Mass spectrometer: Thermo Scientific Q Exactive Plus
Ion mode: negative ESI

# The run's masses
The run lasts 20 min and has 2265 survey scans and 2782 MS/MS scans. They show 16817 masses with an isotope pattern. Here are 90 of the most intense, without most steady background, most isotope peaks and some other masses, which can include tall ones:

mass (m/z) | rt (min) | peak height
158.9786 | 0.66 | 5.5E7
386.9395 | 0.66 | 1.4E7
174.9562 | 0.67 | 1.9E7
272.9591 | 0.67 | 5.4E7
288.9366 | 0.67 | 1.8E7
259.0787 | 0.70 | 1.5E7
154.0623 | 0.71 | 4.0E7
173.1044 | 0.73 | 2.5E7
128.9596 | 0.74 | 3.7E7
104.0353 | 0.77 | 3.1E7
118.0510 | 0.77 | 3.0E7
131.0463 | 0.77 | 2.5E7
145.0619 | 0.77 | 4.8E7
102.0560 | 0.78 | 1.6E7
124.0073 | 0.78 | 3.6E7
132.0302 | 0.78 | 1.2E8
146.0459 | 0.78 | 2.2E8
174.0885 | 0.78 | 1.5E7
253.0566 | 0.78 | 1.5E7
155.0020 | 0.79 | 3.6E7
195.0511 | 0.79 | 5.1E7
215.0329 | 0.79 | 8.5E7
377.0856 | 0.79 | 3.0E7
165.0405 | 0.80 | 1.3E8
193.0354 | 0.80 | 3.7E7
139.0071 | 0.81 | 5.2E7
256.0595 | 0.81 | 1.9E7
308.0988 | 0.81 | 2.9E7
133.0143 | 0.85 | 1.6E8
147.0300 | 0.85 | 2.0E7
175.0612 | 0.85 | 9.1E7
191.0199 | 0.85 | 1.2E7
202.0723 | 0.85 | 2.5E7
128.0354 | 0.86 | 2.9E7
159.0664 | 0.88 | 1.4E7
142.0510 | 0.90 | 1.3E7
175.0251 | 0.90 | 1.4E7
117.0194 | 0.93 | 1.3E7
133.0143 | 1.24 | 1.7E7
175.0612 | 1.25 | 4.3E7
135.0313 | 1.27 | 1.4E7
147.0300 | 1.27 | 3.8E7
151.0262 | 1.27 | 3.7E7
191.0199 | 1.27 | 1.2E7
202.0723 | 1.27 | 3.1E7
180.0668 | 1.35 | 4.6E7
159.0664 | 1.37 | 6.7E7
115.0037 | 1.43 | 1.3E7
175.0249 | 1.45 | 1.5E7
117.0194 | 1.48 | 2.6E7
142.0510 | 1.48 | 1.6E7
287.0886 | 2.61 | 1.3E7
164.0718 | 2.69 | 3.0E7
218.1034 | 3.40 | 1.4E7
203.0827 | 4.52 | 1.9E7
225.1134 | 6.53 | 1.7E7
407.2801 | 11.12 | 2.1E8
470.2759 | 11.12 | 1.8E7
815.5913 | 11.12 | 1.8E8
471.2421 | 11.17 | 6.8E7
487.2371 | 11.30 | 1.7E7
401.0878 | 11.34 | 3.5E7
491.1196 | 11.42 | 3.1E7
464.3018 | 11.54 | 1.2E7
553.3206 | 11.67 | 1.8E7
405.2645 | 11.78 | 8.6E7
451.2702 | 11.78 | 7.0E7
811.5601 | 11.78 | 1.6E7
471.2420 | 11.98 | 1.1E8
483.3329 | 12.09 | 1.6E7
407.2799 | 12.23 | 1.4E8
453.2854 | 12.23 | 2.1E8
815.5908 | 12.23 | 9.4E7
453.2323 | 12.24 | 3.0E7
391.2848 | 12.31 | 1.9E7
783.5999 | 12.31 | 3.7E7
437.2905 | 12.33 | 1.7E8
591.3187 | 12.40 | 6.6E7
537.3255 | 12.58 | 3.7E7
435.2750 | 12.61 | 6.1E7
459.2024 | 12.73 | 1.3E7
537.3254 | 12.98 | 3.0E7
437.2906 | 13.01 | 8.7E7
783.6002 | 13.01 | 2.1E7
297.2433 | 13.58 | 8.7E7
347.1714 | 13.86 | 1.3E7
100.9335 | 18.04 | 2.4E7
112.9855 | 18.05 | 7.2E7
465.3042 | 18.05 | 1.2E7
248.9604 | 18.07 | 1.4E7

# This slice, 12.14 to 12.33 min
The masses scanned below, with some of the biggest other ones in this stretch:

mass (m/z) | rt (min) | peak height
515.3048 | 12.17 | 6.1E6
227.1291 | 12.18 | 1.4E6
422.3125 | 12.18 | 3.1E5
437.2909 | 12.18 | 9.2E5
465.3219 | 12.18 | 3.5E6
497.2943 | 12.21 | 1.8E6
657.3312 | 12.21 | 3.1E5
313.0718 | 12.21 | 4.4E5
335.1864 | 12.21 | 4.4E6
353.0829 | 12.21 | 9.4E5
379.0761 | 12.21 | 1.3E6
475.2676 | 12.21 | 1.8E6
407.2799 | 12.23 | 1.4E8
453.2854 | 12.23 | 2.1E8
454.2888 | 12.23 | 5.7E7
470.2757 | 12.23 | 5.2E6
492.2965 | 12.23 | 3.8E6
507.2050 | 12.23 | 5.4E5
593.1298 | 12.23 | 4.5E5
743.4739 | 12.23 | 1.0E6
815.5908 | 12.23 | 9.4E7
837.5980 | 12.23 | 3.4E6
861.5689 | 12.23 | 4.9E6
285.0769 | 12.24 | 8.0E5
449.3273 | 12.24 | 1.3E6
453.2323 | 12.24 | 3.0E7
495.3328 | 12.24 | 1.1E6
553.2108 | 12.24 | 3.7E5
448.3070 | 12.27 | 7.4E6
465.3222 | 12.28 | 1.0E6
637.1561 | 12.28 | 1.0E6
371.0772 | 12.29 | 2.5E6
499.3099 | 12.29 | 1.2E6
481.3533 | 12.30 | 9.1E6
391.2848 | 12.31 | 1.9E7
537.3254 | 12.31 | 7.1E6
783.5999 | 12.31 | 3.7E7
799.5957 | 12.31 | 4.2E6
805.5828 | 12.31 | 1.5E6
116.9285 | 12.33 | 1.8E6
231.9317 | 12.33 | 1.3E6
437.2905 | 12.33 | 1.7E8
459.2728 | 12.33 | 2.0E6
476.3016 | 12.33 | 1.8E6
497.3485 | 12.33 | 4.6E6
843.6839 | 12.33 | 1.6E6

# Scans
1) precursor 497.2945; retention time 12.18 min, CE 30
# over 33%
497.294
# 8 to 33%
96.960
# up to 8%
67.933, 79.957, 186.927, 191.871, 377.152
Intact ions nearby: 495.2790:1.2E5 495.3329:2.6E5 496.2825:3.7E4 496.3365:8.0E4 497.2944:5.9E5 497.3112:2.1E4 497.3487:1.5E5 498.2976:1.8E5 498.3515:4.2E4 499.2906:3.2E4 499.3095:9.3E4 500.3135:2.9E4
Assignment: Best ion formula, uncertain: C27H45O6S-.
Ranked candidates for C27H46O6S [M-H]-: CC(C)CCCC(CO)C1CCC2C3CC=C4C(O)C(OS(=O)(=O)O)CCC4(C)C3CCC12C (9%) | CC(C)CCCC(COS(=O)(=O)O)C1CCC2C3CC=C4C(O)C(O)CCC4(C)C3CCC12C (7%) | CC(C)C(CCC(C)C1CCC2C3C(O)CC4CC(=O)CCC4(C)C3CCC12C)OS(=O)(=O)O (in silico) (5%) | C=C(C)CCCC(COS(=O)(=O)O)C1CCC2C3CCC4C(O)C(O)CCC4(C)C3CCC12C (5%) | something else (74%)

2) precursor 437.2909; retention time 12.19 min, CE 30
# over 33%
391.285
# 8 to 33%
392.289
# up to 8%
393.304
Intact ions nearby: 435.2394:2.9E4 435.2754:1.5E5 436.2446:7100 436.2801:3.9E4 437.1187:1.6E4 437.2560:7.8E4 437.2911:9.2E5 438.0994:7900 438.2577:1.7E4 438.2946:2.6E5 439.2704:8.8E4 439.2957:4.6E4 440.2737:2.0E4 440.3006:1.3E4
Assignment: Ion formula C25H41O6-; adduct and structure open. Likely class: Steroids and steroid derivatives.

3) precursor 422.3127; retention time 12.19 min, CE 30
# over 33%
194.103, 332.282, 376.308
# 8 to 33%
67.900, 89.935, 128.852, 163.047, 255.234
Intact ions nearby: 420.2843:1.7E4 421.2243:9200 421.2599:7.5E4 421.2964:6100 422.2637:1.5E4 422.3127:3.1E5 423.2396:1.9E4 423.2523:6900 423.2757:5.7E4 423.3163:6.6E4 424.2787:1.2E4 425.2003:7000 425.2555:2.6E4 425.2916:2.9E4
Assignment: Best ion formula, uncertain: C21H44NO7-. This scan alone may not settle the call.

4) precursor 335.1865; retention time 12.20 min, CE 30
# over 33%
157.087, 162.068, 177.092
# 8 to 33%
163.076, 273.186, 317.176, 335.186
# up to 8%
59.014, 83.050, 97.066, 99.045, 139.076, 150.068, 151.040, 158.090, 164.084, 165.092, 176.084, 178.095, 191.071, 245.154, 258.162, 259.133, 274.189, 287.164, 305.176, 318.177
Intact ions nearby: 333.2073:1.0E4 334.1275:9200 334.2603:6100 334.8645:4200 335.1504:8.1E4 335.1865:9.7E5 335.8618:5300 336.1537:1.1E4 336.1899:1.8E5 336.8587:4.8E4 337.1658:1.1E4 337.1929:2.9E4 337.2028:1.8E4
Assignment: Ion formula C19H27O5-; adduct and structure open.

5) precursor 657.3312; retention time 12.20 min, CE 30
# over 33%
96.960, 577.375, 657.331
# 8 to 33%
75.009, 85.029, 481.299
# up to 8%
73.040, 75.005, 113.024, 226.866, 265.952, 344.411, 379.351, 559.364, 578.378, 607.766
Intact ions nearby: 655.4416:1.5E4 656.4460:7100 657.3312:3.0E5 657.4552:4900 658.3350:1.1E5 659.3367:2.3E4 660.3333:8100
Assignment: Ion C33H53O11S-, likely [M-H]- of C33H54O11S; structure open. Likely class: Steroids and steroid derivatives.
Ranked candidates for C33H54O11S [M-H]-: CC(C)CCCC(C)C1CCC2C3CC(OS(=O)(=O)O)C4CC(OC5OC(C(=O)O)C(O)C(O)C5O)CCC4(C)C3=CCC12C (in silico) (13%) | CC(C)C(CCC(C)C1CCC2C3CC=C4CC(OS(=O)(=O)O)CCC4(C)C3CCC12C)OC1OC(C(=O)O)C(O)C(O)C1O (11%) | something else (76%)

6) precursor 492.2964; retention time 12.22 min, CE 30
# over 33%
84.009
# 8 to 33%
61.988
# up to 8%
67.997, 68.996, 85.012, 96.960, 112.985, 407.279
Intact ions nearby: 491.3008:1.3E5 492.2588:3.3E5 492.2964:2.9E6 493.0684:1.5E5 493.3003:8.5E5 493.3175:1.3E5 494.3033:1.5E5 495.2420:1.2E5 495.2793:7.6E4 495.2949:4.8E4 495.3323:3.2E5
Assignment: Best ion formula, uncertain: C27H42NO7-. Another ion of the same compound would help confirm this.

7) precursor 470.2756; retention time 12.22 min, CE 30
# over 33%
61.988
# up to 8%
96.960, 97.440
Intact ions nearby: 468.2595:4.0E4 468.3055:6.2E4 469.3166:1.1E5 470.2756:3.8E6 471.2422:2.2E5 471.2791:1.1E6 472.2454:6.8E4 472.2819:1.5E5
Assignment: Best ion formula, uncertain: C24H40NO8-. This scan alone may not settle the call.

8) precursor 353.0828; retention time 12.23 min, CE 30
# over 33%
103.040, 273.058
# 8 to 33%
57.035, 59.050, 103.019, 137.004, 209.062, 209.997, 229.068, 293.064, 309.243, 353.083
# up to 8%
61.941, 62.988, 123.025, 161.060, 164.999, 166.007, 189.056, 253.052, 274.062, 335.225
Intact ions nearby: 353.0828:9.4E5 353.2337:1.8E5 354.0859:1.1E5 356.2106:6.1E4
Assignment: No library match. No formula scored well.

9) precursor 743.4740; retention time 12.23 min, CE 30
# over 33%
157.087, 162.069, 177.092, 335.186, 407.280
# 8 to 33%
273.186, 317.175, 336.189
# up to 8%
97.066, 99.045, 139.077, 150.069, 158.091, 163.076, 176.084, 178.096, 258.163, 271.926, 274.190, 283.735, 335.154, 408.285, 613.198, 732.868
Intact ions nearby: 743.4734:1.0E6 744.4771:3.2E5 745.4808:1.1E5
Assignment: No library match. Tentative formulas, best first: C37H68N4O9P-, score 0.35.

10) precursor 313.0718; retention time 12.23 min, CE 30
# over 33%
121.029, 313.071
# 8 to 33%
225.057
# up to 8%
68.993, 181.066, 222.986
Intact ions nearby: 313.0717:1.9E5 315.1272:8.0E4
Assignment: Fragments: 181.066 C13H9O-, 121.029 C7H5O2-. Ion C17H13O6-, likely [M-H]- of C17H14O6; structure open.

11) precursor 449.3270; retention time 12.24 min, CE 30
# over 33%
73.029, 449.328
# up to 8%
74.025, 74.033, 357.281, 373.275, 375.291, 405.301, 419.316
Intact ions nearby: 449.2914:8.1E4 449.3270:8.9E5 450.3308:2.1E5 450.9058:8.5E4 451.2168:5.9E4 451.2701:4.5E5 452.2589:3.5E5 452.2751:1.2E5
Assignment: Fragments: 373.275 C24H37O3-, 73.029 C3H5O2-. Ion formula C27H45O5-; adduct and structure open. Likely class: Steroids and steroid derivatives.

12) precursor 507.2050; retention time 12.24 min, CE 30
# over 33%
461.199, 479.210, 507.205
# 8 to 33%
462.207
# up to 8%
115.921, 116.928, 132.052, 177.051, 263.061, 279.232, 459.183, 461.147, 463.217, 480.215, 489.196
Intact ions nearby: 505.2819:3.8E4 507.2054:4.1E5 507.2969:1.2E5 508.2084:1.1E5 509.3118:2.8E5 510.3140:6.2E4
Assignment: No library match. No formula scored well. Precursor loses CO to 479.210, CH2O2 to 461.199.

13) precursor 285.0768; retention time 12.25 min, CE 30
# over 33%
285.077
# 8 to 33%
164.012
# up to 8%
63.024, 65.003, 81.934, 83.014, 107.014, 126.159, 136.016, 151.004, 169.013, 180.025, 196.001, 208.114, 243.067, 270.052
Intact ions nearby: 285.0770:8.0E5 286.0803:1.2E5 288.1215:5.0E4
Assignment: Assigned product ions: 243.067 C14H11O4-, 83.014 C4H3O2-. Level 2: isosakuranetin | C16H14O5 | [M-H]- | COc1ccc(C2CC(=O)c3c(O)cc(O)cc3O2)cc1 Stereochemistry is not determined. Belongs to Phenylpropanoids and polyketides > Flavonoids.

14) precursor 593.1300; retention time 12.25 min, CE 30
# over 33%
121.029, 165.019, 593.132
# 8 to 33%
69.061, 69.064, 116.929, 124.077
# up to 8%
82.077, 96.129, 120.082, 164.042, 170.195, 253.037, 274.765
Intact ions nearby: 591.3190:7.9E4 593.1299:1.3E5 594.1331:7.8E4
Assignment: Ion C30H25O13-, likely [M-H]- of C30H26O13; structure open. This scan alone may not settle the call.
Ranked candidates for C30H26O13 [M-H]-: O=C(O)c1ccc(C(=O)OCCOC(=O)c2ccc(C(=O)OCCOC(=O)c3ccc(C(=O)OCCO)cc3)cc2)cc1 (24%) | something else (76%)

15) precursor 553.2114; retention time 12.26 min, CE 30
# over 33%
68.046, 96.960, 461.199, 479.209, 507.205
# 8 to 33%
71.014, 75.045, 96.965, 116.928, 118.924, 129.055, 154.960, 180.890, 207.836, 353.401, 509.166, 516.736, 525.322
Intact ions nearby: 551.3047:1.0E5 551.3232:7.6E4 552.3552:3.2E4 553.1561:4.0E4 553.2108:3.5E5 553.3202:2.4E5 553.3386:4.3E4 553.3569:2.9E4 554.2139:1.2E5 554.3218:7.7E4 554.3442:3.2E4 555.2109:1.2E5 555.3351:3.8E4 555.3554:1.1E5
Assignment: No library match. No formula scored well. Precursor loses CH2O2 to 507.205, C2H2O3 to 479.209.

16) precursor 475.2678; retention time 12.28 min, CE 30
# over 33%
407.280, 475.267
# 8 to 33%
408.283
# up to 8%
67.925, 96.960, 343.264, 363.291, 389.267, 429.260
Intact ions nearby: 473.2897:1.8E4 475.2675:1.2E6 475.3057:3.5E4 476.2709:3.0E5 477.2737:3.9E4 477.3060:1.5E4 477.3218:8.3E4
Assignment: Ion formula C25H40NaO7-; adduct and structure open. Another ion of the same compound would help confirm this.

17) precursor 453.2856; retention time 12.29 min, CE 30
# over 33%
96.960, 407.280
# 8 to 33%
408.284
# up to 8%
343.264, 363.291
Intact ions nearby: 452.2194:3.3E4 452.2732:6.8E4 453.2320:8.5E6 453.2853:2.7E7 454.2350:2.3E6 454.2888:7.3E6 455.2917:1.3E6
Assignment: Ion formula C25H41O7-; adduct and structure open. Likely class: Steroids and steroid derivatives.

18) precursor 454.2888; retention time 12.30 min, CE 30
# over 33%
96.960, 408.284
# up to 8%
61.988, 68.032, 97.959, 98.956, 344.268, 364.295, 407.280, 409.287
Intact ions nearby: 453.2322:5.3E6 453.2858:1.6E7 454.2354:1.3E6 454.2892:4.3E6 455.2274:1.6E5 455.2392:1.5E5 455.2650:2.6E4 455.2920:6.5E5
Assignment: Ion formula C25H41O7-; adduct and structure open. The selected precursor is its M+1 isotope peak.

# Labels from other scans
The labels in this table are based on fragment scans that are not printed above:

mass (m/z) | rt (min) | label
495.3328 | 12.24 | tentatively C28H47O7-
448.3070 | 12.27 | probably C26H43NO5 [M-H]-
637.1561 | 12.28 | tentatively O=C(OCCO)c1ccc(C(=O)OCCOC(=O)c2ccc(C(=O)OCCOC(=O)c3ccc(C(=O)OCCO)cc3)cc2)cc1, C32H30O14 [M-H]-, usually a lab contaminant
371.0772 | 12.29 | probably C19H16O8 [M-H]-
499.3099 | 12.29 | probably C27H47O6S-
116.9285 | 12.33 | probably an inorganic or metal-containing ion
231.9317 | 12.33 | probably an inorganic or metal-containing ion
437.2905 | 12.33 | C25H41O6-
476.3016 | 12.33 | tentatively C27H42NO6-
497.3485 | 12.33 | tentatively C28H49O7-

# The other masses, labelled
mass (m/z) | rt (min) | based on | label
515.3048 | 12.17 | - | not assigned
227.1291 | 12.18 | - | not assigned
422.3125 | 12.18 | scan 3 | tentatively C21H44NO7-
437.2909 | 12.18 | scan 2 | C25H41O6-
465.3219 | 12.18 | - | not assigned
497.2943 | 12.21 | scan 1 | tentatively C27H45O6S-
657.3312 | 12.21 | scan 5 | probably C33H54O11S [M-H]-
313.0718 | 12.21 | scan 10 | probably C17H14O6 [M-H]-
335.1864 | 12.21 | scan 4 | C19H27O5-
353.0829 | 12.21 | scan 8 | not assigned
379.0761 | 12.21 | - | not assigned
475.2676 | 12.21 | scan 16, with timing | probably [M-H+HCOONa]- of the molecule that gives 453.2854 (C24H40O5)
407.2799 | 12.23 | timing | probably [M-H]- of the molecule that gives 453.2854 (C24H40O5)
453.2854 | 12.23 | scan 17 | C25H41O7-, which with 407.2799, 470.2757 and 475.2676 fits [M+HCOO]- of C24H40O5
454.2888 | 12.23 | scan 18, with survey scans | probably an isotope peak of 453.2854
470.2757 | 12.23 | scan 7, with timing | probably [M+NO3]- of the molecule that gives 453.2854 (C24H40O5)
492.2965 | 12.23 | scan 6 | tentatively C27H42NO7-
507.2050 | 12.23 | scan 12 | not assigned
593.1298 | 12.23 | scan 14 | probably C30H26O13 [M-H]-
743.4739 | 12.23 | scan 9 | not assigned
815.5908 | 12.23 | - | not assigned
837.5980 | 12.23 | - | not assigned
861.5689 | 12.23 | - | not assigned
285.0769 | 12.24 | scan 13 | putatively isosakuranetin, C16H14O5 [M-H]-
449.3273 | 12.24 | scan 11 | C27H45O5-
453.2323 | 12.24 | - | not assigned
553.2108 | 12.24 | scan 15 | not assigned
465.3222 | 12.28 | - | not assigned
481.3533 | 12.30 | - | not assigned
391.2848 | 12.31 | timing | probably [M-H]- of the molecule that gives 437.2905 (C24H40O4)
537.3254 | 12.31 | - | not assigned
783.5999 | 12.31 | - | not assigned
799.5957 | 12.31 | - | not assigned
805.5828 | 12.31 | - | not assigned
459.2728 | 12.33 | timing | probably [M-H+HCOONa]- of the molecule that gives 437.2905 (C24H40O4)
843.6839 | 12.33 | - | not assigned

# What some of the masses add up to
- At 12.23 min, 4 masses probably come from one molecule, C24H40O5: 453.2854 [M+HCOO]-, 407.2799 [M-H]-, 470.2757 [M+NO3]- and 475.2676 [M-H+HCOONa]-.
- At 12.33 min, 3 masses probably come from one molecule, C24H40O4: 437.2905 [M+HCOO]-, 391.2848 [M-H]- and 459.2728 [M-H+HCOONa]-.